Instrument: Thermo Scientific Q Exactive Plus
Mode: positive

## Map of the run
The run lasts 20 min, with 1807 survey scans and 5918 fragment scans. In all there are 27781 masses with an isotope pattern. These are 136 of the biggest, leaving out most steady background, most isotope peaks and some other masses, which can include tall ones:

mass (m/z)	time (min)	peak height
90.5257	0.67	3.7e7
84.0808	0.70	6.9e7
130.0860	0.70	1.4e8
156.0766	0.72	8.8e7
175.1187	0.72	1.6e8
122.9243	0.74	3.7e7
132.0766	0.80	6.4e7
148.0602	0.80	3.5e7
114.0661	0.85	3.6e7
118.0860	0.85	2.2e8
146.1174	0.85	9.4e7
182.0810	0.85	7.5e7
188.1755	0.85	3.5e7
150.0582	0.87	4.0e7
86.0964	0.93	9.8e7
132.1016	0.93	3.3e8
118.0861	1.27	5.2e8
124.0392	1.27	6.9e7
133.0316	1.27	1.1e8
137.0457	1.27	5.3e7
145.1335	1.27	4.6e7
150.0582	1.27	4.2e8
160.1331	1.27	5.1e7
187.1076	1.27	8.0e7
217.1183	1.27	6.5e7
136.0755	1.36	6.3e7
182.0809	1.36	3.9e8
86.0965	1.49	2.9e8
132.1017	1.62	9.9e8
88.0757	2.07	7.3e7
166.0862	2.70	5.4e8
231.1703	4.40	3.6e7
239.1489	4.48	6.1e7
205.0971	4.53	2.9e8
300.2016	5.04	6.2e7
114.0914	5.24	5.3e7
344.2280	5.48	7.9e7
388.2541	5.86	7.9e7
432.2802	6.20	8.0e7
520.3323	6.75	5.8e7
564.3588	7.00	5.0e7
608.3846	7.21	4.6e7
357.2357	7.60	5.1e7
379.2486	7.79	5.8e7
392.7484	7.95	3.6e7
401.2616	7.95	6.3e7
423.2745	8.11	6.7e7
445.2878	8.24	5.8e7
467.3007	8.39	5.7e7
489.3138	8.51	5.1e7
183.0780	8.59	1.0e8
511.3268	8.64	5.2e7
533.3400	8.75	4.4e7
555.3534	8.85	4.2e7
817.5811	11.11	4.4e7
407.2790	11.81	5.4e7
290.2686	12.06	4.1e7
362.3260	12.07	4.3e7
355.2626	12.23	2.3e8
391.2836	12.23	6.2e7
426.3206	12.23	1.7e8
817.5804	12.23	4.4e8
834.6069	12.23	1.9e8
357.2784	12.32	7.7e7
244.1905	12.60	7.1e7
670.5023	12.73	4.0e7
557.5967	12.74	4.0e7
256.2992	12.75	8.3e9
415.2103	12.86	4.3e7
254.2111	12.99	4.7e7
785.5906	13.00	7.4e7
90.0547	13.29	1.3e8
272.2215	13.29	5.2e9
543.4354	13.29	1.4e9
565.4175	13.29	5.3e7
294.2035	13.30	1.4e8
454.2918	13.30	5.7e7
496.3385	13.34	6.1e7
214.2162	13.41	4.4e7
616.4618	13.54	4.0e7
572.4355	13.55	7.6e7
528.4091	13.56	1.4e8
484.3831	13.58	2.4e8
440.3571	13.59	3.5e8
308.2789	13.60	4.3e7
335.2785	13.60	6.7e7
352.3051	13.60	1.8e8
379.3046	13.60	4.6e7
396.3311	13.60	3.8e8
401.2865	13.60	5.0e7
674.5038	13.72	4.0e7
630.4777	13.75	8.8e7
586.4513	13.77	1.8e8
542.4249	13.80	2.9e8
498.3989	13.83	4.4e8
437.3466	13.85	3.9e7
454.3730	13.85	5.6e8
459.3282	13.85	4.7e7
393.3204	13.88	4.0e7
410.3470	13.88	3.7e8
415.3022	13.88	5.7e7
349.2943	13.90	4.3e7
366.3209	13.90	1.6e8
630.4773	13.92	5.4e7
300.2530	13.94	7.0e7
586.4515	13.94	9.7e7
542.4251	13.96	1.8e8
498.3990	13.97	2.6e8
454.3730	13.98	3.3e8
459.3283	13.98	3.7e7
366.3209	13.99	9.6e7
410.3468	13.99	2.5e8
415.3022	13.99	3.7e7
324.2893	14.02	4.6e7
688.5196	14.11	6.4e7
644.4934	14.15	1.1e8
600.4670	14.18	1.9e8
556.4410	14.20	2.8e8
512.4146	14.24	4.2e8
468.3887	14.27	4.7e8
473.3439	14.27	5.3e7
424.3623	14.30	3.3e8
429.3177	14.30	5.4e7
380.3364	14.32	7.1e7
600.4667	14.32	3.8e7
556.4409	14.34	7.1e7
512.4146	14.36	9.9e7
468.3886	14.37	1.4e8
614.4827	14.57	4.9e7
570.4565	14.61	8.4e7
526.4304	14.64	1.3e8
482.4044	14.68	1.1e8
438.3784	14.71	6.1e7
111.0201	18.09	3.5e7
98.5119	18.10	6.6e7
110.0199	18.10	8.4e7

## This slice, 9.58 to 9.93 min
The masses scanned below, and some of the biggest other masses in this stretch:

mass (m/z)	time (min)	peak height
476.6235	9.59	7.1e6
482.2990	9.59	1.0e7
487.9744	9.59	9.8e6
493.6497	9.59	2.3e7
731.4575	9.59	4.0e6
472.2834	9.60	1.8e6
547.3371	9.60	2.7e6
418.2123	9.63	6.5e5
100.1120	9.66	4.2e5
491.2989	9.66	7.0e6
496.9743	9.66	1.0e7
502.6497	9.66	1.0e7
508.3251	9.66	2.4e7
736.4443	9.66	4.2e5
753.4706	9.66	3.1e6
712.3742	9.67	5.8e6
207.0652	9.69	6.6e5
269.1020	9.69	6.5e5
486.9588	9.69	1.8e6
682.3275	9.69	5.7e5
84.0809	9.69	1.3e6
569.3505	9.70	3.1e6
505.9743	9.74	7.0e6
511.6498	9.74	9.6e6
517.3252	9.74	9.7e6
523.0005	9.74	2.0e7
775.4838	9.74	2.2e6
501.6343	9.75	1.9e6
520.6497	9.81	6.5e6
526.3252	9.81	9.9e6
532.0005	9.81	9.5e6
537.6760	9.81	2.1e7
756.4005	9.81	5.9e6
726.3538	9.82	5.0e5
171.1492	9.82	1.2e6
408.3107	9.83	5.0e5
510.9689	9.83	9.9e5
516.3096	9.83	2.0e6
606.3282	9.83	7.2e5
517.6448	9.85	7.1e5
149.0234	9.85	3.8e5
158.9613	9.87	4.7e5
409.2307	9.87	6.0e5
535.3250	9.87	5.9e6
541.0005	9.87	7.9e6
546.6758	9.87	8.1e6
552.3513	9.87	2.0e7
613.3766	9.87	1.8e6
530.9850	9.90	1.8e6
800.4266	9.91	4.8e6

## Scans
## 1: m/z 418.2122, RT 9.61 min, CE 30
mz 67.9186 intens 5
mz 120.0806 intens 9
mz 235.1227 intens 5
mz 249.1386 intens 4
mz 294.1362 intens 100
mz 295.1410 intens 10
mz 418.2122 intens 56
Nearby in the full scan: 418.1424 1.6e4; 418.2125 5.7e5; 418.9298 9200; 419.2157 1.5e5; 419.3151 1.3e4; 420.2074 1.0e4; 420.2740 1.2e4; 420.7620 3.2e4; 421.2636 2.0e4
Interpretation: Candidate ion formulas, none certain: C25H28N3O3+, score 0.73. The first would be C25H27N3O3 as [M+H]+. If C25H28N3O3+: assigned product ions: 249.1386 C17H17N2+, 235.1227 C16H15N2+, 120.0806 C8H10N+. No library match.

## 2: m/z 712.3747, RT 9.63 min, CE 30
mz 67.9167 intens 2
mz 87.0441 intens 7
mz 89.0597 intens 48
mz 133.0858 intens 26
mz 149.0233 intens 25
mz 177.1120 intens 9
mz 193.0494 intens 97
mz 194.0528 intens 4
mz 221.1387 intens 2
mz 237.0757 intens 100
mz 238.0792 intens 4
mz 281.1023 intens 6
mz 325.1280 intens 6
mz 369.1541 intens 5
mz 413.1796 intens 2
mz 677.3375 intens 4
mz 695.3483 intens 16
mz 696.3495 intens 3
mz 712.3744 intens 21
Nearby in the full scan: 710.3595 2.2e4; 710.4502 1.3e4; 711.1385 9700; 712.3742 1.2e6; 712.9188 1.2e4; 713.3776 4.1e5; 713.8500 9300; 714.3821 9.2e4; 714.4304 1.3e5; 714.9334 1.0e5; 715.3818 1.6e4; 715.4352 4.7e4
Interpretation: C32H58NO16+; most likely C32H54O16 as [M+NH4]+. No structure assigned. Class: Benzene and substituted derivatives.
Peak assignments:
87.0441 = C4H7O2+
89.0597 = C4H9O2+
133.0858 = C6H13O3+
149.0233 = C8H5O3+
177.1120 = C8H17O4+
193.0494 = C10H9O4+
237.0757 = C12H13O5+
281.1023 = C14H17O6+
325.1280 = C16H21O7+
369.1541 = C18H25O8+
677.3375 = C32H53O15+ (loss of H2O + NH3)
695.3483 = C32H55O16+ (loss of NH3)
712.3744 = C32H58NO16+ (precursor)
Chance of each structure for C32H54O16 [M+NH4]+:
O=C(OCCOCCOCCOCCOCCOCCO)c1ccccc1C(=O)OCCOCCOCCOCCOCCOCCO (in silico) (0.09)
O=C(OCCOCCOCCOCCOCCOCCO)c1ccc(C(=O)OCCOCCOCCOCCOCCOCCO)cc1 (in silico) (0.03)
none of these (0.88)

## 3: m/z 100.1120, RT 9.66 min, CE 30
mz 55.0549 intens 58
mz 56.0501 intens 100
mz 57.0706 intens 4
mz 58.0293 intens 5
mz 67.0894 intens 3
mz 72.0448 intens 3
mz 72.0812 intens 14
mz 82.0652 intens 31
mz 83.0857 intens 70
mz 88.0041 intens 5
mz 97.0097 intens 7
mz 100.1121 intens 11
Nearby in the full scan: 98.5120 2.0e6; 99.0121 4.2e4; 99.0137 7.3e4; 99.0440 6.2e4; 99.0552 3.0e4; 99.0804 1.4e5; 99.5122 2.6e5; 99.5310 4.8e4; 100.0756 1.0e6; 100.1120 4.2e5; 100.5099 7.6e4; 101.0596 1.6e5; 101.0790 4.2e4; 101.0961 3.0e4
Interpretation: Composition C6H14N+; not identified further. Class: Organonitrogen compounds. Possibly formed in the source.
Peak assignments:
55.0549 = C4H7+ (loss of C2H7N)
56.0501 = C3H6N+ (loss of C3H8)
57.0706 = C4H9+ (loss of C2H5N)
72.0812 = C4H10N+ (loss of C2H4)
83.0857 = C6H11+ (loss of NH3)
100.1121 = C6H14N+ (precursor)

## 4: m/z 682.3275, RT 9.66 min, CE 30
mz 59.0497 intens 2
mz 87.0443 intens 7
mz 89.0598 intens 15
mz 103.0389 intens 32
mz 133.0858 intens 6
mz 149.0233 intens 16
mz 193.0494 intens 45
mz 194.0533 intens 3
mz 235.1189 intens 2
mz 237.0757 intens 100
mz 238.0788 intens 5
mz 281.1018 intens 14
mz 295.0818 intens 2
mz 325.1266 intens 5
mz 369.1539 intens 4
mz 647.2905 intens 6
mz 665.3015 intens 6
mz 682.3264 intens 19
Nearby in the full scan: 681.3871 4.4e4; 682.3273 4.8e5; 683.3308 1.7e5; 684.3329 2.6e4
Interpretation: C30H52NO16+; most likely C30H48O16 as [M+NH4]+. No structure assigned. Class: Benzene and substituted derivatives.
Peak assignments:
87.0443 = C4H7O2+
89.0598 = C4H9O2+
103.0389 = C4H7O3+
133.0858 = C6H13O3+
149.0233 = C8H5O3+
193.0494 = C10H9O4+
237.0757 = C12H13O5+
281.1018 = C14H17O6+
325.1266 = C16H21O7+
647.2905 = C30H47O15+ (loss of H2O + NH3)
665.3015 = C30H49O16+ (loss of NH3)
682.3264 = C30H52NO16+ (precursor)

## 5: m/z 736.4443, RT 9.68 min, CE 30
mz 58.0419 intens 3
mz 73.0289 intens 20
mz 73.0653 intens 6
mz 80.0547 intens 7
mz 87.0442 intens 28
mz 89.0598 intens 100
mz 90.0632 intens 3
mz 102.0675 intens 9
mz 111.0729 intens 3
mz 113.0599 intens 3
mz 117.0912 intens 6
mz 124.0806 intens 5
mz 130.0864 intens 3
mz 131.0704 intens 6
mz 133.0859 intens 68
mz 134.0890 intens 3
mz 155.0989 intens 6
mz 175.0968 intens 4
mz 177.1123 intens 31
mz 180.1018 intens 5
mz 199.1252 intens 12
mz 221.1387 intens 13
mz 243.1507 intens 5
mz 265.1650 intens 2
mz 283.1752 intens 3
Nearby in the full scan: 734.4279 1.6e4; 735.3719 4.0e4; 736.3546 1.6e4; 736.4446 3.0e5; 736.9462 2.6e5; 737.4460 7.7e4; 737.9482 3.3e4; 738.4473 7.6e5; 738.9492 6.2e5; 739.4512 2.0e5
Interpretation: By mass alone: 133.0859 C6H13O3+, 131.0704 C6H11O3+, 117.0912 C6H13O2+, 89.0598 C4H9O2+, 87.0442 C4H7O2+, 73.0653 C4H9O+, 73.0289 C3H5O2+. Formula: undetermined. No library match.

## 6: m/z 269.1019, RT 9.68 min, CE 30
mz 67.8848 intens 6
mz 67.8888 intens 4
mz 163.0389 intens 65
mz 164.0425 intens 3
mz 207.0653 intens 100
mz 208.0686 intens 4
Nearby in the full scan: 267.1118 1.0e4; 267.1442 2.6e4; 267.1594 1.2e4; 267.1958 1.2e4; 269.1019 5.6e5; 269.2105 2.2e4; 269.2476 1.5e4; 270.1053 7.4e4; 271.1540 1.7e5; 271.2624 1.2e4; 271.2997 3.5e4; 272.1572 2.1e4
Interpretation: C13H17O6+; most likely C13H16O6 as [M+H]+. No structure assigned. Class: Benzene and substituted derivatives.
Peak assignments:
163.0389 = C9H7O3+
207.0653 = C11H11O4+ (loss of C2H6O2)
Chance of each structure for C13H16O6 [M+H]+:
Cochphthester A, COC(=O)c1ccccc1C(=O)OCCOCCO (0.21)
COC(=O)c1ccc(C(=O)OCCOCCO)cc1 (in silico) (0.13)
none of these (0.66)

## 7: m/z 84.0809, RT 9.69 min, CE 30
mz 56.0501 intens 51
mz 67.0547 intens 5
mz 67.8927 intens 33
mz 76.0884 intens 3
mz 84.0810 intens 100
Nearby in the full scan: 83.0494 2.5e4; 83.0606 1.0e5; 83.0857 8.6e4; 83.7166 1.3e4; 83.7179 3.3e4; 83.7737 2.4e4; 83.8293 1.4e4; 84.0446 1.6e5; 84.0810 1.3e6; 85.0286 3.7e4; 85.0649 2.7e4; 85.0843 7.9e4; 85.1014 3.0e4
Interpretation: C5H10N+; most likely C5H9N as [M+H]+. No structure assigned.
Peak assignments:
56.0501 = C3H6N+ (loss of C2H4)
67.0547 = C5H7+ (loss of NH3)
84.0810 = C5H10N+ (precursor)
Chance of each structure for C5H9N [M+H]+:
Pentanenitrile, CCCCC#N (0.37)
1,2,3,6-Tetrahydropyridine, C1=CCNCC1 (0.06)
2-Methylbutyronitrile, CCC(C)C#N (0.05)
none of these (0.52)

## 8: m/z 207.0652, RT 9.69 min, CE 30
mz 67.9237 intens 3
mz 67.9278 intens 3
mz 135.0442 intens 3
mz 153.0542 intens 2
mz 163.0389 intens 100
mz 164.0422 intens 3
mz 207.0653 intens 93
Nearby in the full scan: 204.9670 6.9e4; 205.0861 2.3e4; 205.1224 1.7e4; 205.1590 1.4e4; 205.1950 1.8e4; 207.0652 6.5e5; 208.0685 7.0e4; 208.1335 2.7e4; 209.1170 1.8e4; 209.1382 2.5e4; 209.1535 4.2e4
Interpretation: Appears at about the same time as scan 6, which has this ion among its fragments, so it may be a piece broken off in the ion source. From this scan alone: Composition C11H11O4+; not identified further.
Peak assignments:
163.0389 = C9H7O3+ (loss of C2H4O)
207.0653 = C11H11O4+ (precursor)

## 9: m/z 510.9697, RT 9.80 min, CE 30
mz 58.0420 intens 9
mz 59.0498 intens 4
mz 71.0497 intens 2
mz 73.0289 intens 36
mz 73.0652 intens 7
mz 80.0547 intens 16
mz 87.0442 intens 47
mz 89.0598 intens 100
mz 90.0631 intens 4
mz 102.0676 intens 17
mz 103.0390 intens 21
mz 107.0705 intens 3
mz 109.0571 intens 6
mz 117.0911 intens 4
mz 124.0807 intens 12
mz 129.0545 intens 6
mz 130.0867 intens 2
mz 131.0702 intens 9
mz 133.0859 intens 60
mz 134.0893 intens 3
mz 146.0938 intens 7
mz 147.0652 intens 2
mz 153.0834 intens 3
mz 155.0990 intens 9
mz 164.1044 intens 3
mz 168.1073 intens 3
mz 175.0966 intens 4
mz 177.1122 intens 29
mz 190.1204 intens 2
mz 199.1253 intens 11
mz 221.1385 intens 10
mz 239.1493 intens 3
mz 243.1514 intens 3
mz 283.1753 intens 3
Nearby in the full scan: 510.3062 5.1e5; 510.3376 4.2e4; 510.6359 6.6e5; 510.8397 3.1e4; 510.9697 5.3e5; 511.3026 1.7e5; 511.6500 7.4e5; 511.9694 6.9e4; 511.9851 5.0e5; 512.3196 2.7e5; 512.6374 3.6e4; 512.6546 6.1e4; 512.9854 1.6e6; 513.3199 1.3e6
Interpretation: By mass alone: 133.0859 C6H13O3+, 131.0702 C6H11O3+, 129.0545 C6H9O3+, 103.0390 C4H7O3+, 89.0598 C4H9O2+, 87.0442 C4H7O2+, 73.0652 C4H9O+, 73.0289 C3H5O2+. Formula: undetermined. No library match. The spectrum may be mixed.

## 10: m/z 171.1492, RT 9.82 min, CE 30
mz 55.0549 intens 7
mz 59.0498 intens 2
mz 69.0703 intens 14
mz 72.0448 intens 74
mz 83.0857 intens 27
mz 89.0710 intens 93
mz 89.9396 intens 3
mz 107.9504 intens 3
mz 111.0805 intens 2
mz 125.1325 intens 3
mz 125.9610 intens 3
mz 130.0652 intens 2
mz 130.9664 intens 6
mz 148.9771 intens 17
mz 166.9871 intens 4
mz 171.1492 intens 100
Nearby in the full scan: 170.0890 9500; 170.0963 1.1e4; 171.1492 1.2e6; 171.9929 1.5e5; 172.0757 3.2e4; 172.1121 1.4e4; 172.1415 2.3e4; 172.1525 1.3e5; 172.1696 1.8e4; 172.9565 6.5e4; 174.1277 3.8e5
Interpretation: C9H19N2O+; most likely C9H18N2O as [M+H]+. No structure assigned.
Peak assignments:
55.0549 = C4H7+
69.0703 = C5H9+
72.0448 = C3H6NO+ (loss of C6H13N)
83.0857 = C6H11+ (loss of C3H8N2O)
89.0710 = C3H9N2O+ (loss of C6H10)
171.1492 = C9H19N2O+ (precursor)
Chance of each structure for C9H18N2O [M+H]+:
3-Cyclohexyl-1,1-dimethylurea, CN(C)C(=O)NC1CCCCC1 (0.27)
none of these (0.73)

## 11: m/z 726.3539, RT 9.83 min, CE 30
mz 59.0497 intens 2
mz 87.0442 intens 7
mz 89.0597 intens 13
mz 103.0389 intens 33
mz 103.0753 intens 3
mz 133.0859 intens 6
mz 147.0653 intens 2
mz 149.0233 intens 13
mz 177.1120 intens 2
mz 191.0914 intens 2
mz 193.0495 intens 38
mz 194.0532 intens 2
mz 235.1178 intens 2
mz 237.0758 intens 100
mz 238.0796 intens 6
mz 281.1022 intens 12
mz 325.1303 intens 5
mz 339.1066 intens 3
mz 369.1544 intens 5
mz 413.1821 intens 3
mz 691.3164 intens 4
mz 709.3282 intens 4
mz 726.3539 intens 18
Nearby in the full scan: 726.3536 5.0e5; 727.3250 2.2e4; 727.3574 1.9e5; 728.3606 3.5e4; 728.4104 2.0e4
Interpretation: C32H56NO17+; most likely C32H52O17 as [M+NH4]+. No structure assigned. Class: Benzene and substituted derivatives.
Peak assignments:
87.0442 = C4H7O2+
89.0597 = C4H9O2+
103.0389 = C4H7O3+
133.0859 = C6H13O3+
149.0233 = C8H5O3+
193.0495 = C10H9O4+
237.0758 = C12H13O5+
281.1022 = C14H17O6+
369.1544 = C18H25O8+
691.3164 = C32H51O16+ (loss of H2O + NH3)
709.3282 = C32H53O17+ (loss of NH3)
726.3539 = C32H56NO17+ (precursor)

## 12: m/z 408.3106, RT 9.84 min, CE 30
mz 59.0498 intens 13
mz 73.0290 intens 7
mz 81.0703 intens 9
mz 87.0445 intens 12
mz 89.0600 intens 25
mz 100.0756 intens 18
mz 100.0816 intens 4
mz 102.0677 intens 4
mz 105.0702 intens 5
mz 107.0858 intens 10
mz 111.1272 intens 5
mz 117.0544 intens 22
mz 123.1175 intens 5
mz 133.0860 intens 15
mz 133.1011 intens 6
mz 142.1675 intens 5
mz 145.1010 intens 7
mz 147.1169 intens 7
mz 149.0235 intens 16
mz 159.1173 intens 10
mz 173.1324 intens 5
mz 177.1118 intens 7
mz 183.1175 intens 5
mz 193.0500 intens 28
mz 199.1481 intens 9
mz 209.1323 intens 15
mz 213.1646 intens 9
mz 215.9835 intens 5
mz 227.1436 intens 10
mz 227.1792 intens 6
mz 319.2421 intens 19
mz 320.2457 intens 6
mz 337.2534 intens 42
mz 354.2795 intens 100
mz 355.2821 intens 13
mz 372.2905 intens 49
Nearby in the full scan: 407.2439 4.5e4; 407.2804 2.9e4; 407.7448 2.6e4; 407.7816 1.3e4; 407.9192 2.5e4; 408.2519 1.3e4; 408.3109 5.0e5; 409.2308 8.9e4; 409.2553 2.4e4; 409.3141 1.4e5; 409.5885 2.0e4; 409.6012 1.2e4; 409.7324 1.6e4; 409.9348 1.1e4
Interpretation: Tentatively CC(CCC(N)=O)C1CCC2C3C(O)CC4CC(O)CCC4(C)C3CC(O)C12C (C24H41NO4, [M+H]+). Class: Steroids and steroid derivatives.
Peak assignments:
59.0498 = C3H7O+
73.0290 = C3H5O2+
81.0703 = C6H9+
87.0445 = C4H7O2+
100.0756 = C5H10NO+
105.0702 = C8H9+
107.0858 = C8H11+
117.0544 = C5H9O3+
123.1175 = C9H15+
133.1011 = C10H13+
145.1010 = C11H13+
147.1169 = C11H15+
149.0235 = C8H5O3+
159.1173 = C12H15+
173.1324 = C13H17+
183.1175 = C14H15+
193.0500 = C10H9O4+
199.1481 = C15H19+
209.1323 = C16H17+
213.1646 = C16H21+
319.2421 = C24H31+
337.2534 = C24H33O+
354.2795 = C24H36NO+ (loss of 3 H2O)
372.2905 = C24H38NO2+ (loss of 2 H2O)
Chance of each structure for C24H41NO4 [M+H]+:
CC(CCC(N)=O)C1CCC2C3C(O)CC4CC(O)CCC4(C)C3CC(O)C12C (0.67)
none of these (0.33)

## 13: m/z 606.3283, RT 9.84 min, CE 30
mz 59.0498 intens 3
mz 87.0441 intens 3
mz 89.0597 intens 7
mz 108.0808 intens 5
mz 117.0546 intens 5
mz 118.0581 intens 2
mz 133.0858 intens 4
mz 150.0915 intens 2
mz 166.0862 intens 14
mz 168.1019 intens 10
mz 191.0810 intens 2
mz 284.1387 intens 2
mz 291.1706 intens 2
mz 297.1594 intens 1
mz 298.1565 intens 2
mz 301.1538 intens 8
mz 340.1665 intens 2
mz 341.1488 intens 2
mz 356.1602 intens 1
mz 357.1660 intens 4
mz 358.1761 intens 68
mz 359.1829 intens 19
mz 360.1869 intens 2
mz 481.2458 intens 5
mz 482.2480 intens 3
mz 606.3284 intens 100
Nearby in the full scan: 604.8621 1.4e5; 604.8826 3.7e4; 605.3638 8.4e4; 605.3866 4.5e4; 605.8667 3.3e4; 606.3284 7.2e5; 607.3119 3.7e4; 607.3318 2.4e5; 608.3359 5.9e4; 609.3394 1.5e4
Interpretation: By mass alone: 133.0858 C6H13O3+, 117.0546 C5H9O3+, 108.0808 C7H10N+, 89.0597 C4H9O2+. Formula: undetermined. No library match.

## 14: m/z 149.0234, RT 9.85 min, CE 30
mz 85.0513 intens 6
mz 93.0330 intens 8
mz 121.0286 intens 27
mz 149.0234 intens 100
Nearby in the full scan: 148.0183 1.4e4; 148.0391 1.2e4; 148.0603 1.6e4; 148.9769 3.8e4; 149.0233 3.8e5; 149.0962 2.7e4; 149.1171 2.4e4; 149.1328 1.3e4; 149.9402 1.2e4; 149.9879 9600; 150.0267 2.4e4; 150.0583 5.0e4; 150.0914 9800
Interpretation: Composition C8H5O3+; not identified further. Possibly formed in the source.
Peak assignments:
93.0330 = C6H5O+ (loss of C2O2)
121.0286 = C7H5O2+ (loss of CO)
149.0234 = C8H5O3+ (precursor)

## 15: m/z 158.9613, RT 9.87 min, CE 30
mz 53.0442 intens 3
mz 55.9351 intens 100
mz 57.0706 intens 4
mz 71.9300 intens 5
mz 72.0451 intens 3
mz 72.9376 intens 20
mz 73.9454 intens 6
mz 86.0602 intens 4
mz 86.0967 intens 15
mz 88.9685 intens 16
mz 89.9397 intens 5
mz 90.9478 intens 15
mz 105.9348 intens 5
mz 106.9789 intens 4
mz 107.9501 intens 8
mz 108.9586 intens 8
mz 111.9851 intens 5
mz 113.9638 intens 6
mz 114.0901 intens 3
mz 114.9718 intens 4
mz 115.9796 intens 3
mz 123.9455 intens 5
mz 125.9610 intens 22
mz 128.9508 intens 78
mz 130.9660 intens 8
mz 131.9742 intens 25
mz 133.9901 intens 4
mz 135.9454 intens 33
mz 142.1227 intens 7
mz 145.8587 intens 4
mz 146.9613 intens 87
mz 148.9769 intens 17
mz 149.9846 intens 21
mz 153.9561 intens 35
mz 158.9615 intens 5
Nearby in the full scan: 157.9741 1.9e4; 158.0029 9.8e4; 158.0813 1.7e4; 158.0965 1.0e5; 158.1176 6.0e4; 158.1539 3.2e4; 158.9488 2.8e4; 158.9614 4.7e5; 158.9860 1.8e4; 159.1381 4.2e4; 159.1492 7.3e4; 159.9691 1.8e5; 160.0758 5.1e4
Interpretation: Likely salt cluster ion.

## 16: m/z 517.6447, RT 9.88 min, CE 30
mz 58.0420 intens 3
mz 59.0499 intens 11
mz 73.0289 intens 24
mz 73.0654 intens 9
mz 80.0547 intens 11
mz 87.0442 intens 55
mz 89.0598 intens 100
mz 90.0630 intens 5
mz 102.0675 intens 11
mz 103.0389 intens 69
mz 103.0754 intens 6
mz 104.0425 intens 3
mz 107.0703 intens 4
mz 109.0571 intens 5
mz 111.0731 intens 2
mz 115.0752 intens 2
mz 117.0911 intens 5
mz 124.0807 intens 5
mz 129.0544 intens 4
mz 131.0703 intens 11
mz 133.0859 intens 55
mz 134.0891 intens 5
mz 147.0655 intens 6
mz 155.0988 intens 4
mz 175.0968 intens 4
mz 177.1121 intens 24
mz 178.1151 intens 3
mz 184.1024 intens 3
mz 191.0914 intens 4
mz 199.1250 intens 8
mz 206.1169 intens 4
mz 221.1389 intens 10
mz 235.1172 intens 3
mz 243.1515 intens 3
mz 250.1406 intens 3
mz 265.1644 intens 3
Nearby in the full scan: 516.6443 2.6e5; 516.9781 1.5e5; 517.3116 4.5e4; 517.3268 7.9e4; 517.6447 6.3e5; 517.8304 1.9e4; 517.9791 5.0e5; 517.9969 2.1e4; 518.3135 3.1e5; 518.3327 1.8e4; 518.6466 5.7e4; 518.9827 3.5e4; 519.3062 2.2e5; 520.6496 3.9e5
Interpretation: By mass alone: 133.0859 C6H13O3+, 131.0703 C6H11O3+, 103.0754 C5H11O2+, 103.0389 C4H7O3+, 89.0598 C4H9O2+, 87.0442 C4H7O2+, 73.0654 C4H9O+, 73.0289 C3H5O2+. Formula: undetermined. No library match. The spectrum may be mixed.

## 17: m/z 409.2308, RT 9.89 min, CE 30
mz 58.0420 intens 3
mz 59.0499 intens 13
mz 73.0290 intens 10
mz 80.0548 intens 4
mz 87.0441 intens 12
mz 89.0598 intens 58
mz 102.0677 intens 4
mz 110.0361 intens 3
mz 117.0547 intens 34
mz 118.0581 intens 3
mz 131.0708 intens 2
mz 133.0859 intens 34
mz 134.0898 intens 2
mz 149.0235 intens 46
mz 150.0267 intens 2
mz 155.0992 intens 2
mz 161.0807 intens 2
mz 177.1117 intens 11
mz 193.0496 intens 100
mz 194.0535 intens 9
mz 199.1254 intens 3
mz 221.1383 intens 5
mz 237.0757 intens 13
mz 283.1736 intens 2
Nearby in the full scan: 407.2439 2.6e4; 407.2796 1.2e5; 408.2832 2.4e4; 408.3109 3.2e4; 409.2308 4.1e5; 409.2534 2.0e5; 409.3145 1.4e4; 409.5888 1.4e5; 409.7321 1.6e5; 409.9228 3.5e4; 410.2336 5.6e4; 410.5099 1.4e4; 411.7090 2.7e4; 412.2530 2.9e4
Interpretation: By mass alone: 133.0859 C6H13O3+, 117.0547 C5H9O3+, 89.0598 C4H9O2+, 87.0441 C4H7O2+, 73.0290 C3H5O2+, 59.0499 C3H7O+. Formula: undetermined. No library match. The spectrum may be mixed.

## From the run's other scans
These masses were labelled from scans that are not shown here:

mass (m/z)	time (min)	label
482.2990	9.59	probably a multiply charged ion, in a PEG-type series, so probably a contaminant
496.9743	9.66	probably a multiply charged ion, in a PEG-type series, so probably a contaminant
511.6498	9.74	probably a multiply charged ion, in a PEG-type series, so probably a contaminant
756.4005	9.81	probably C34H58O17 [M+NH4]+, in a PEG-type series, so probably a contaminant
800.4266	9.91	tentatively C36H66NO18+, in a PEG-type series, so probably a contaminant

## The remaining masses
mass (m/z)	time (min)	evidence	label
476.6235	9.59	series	likely a PEG-type polymer or detergent, in a series 44.026 Da apart in neutral mass
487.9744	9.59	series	likely a PEG-type polymer or detergent, in a series 44.026 Da apart in neutral mass
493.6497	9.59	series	likely a PEG-type polymer or detergent, in a series 44.026 Da apart in neutral mass
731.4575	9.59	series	likely a PEG-type polymer or detergent, in a series 44.026 Da apart in neutral mass
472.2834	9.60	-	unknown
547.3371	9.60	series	likely a PEG-type polymer or detergent, in a series 44.026 Da apart in neutral mass
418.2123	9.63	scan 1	unknown
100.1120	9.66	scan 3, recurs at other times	C6H14N+ (perhaps background, or a peak's tail)
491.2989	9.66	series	likely a PEG-type polymer or detergent, in a series 44.026 Da apart in neutral mass
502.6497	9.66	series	likely a PEG-type polymer or detergent, in a series 44.026 Da apart in neutral mass
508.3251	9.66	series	likely a PEG-type polymer or detergent, in a series 44.026 Da apart in neutral mass
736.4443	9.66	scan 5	unknown
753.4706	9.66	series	likely a PEG-type polymer or detergent, in a series 44.026 Da apart in neutral mass
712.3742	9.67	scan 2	probably C32H54O16 [M+NH4]+, in a PEG-type series, so probably a contaminant
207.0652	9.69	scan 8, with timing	C11H11O4+, probably an in-source fragment of the molecule that gives 269.1020 (C13H16O6)
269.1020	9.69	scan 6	probably C13H16O6 [M+H]+
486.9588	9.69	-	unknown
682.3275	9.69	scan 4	probably C30H48O16 [M+NH4]+
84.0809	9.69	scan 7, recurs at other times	probably C5H9N [M+H]+ (perhaps background, or a peak's tail)
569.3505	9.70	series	likely a PEG-type polymer or detergent, in a series 44.026 Da apart in neutral mass
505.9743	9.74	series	likely a PEG-type polymer or detergent, in a series 44.026 Da apart in neutral mass
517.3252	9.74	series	likely a PEG-type polymer or detergent, in a series 44.026 Da apart in neutral mass
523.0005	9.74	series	likely a PEG-type polymer or detergent, in a series 44.026 Da apart in neutral mass
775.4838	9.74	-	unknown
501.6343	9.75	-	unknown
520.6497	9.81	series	likely a PEG-type polymer or detergent, in a series 44.026 Da apart in neutral mass
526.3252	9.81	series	likely a PEG-type polymer or detergent, in a series 44.026 Da apart in neutral mass
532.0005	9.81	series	likely a PEG-type polymer or detergent, in a series 44.026 Da apart in neutral mass
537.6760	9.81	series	likely a PEG-type polymer or detergent, in a series 44.026 Da apart in neutral mass
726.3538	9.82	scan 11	probably C32H52O17 [M+NH4]+
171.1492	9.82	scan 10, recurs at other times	probably C9H18N2O [M+H]+ (perhaps background, or a peak's tail)
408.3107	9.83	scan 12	tentatively CC(CCC(N)=O)C1CCC2C3C(O)CC4CC(O)CCC4(C)C3CC(O)C12C, C24H41NO4 [M+H]+
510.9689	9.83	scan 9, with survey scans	probably an isotope peak of 510.6342
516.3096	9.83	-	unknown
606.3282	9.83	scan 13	unknown
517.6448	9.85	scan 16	unknown
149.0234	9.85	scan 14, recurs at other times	C8H5O3+ (perhaps background, or a peak's tail)
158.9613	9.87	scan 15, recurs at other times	probably a salt cluster ion (perhaps background, or a peak's tail)
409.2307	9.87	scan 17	unknown
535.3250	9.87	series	likely a PEG-type polymer or detergent, in a series 44.026 Da apart in neutral mass
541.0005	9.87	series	likely a PEG-type polymer or detergent, in a series 44.026 Da apart in neutral mass
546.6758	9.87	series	likely a PEG-type polymer or detergent, in a series 44.026 Da apart in neutral mass
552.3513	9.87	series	likely a PEG-type polymer or detergent, in a series 44.026 Da apart in neutral mass
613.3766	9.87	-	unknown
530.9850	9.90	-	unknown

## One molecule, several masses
- At 9.69 min, 2 masses probably come from one molecule, C13H16O6: 269.1020 [M+H]+ and 207.0652 fragment.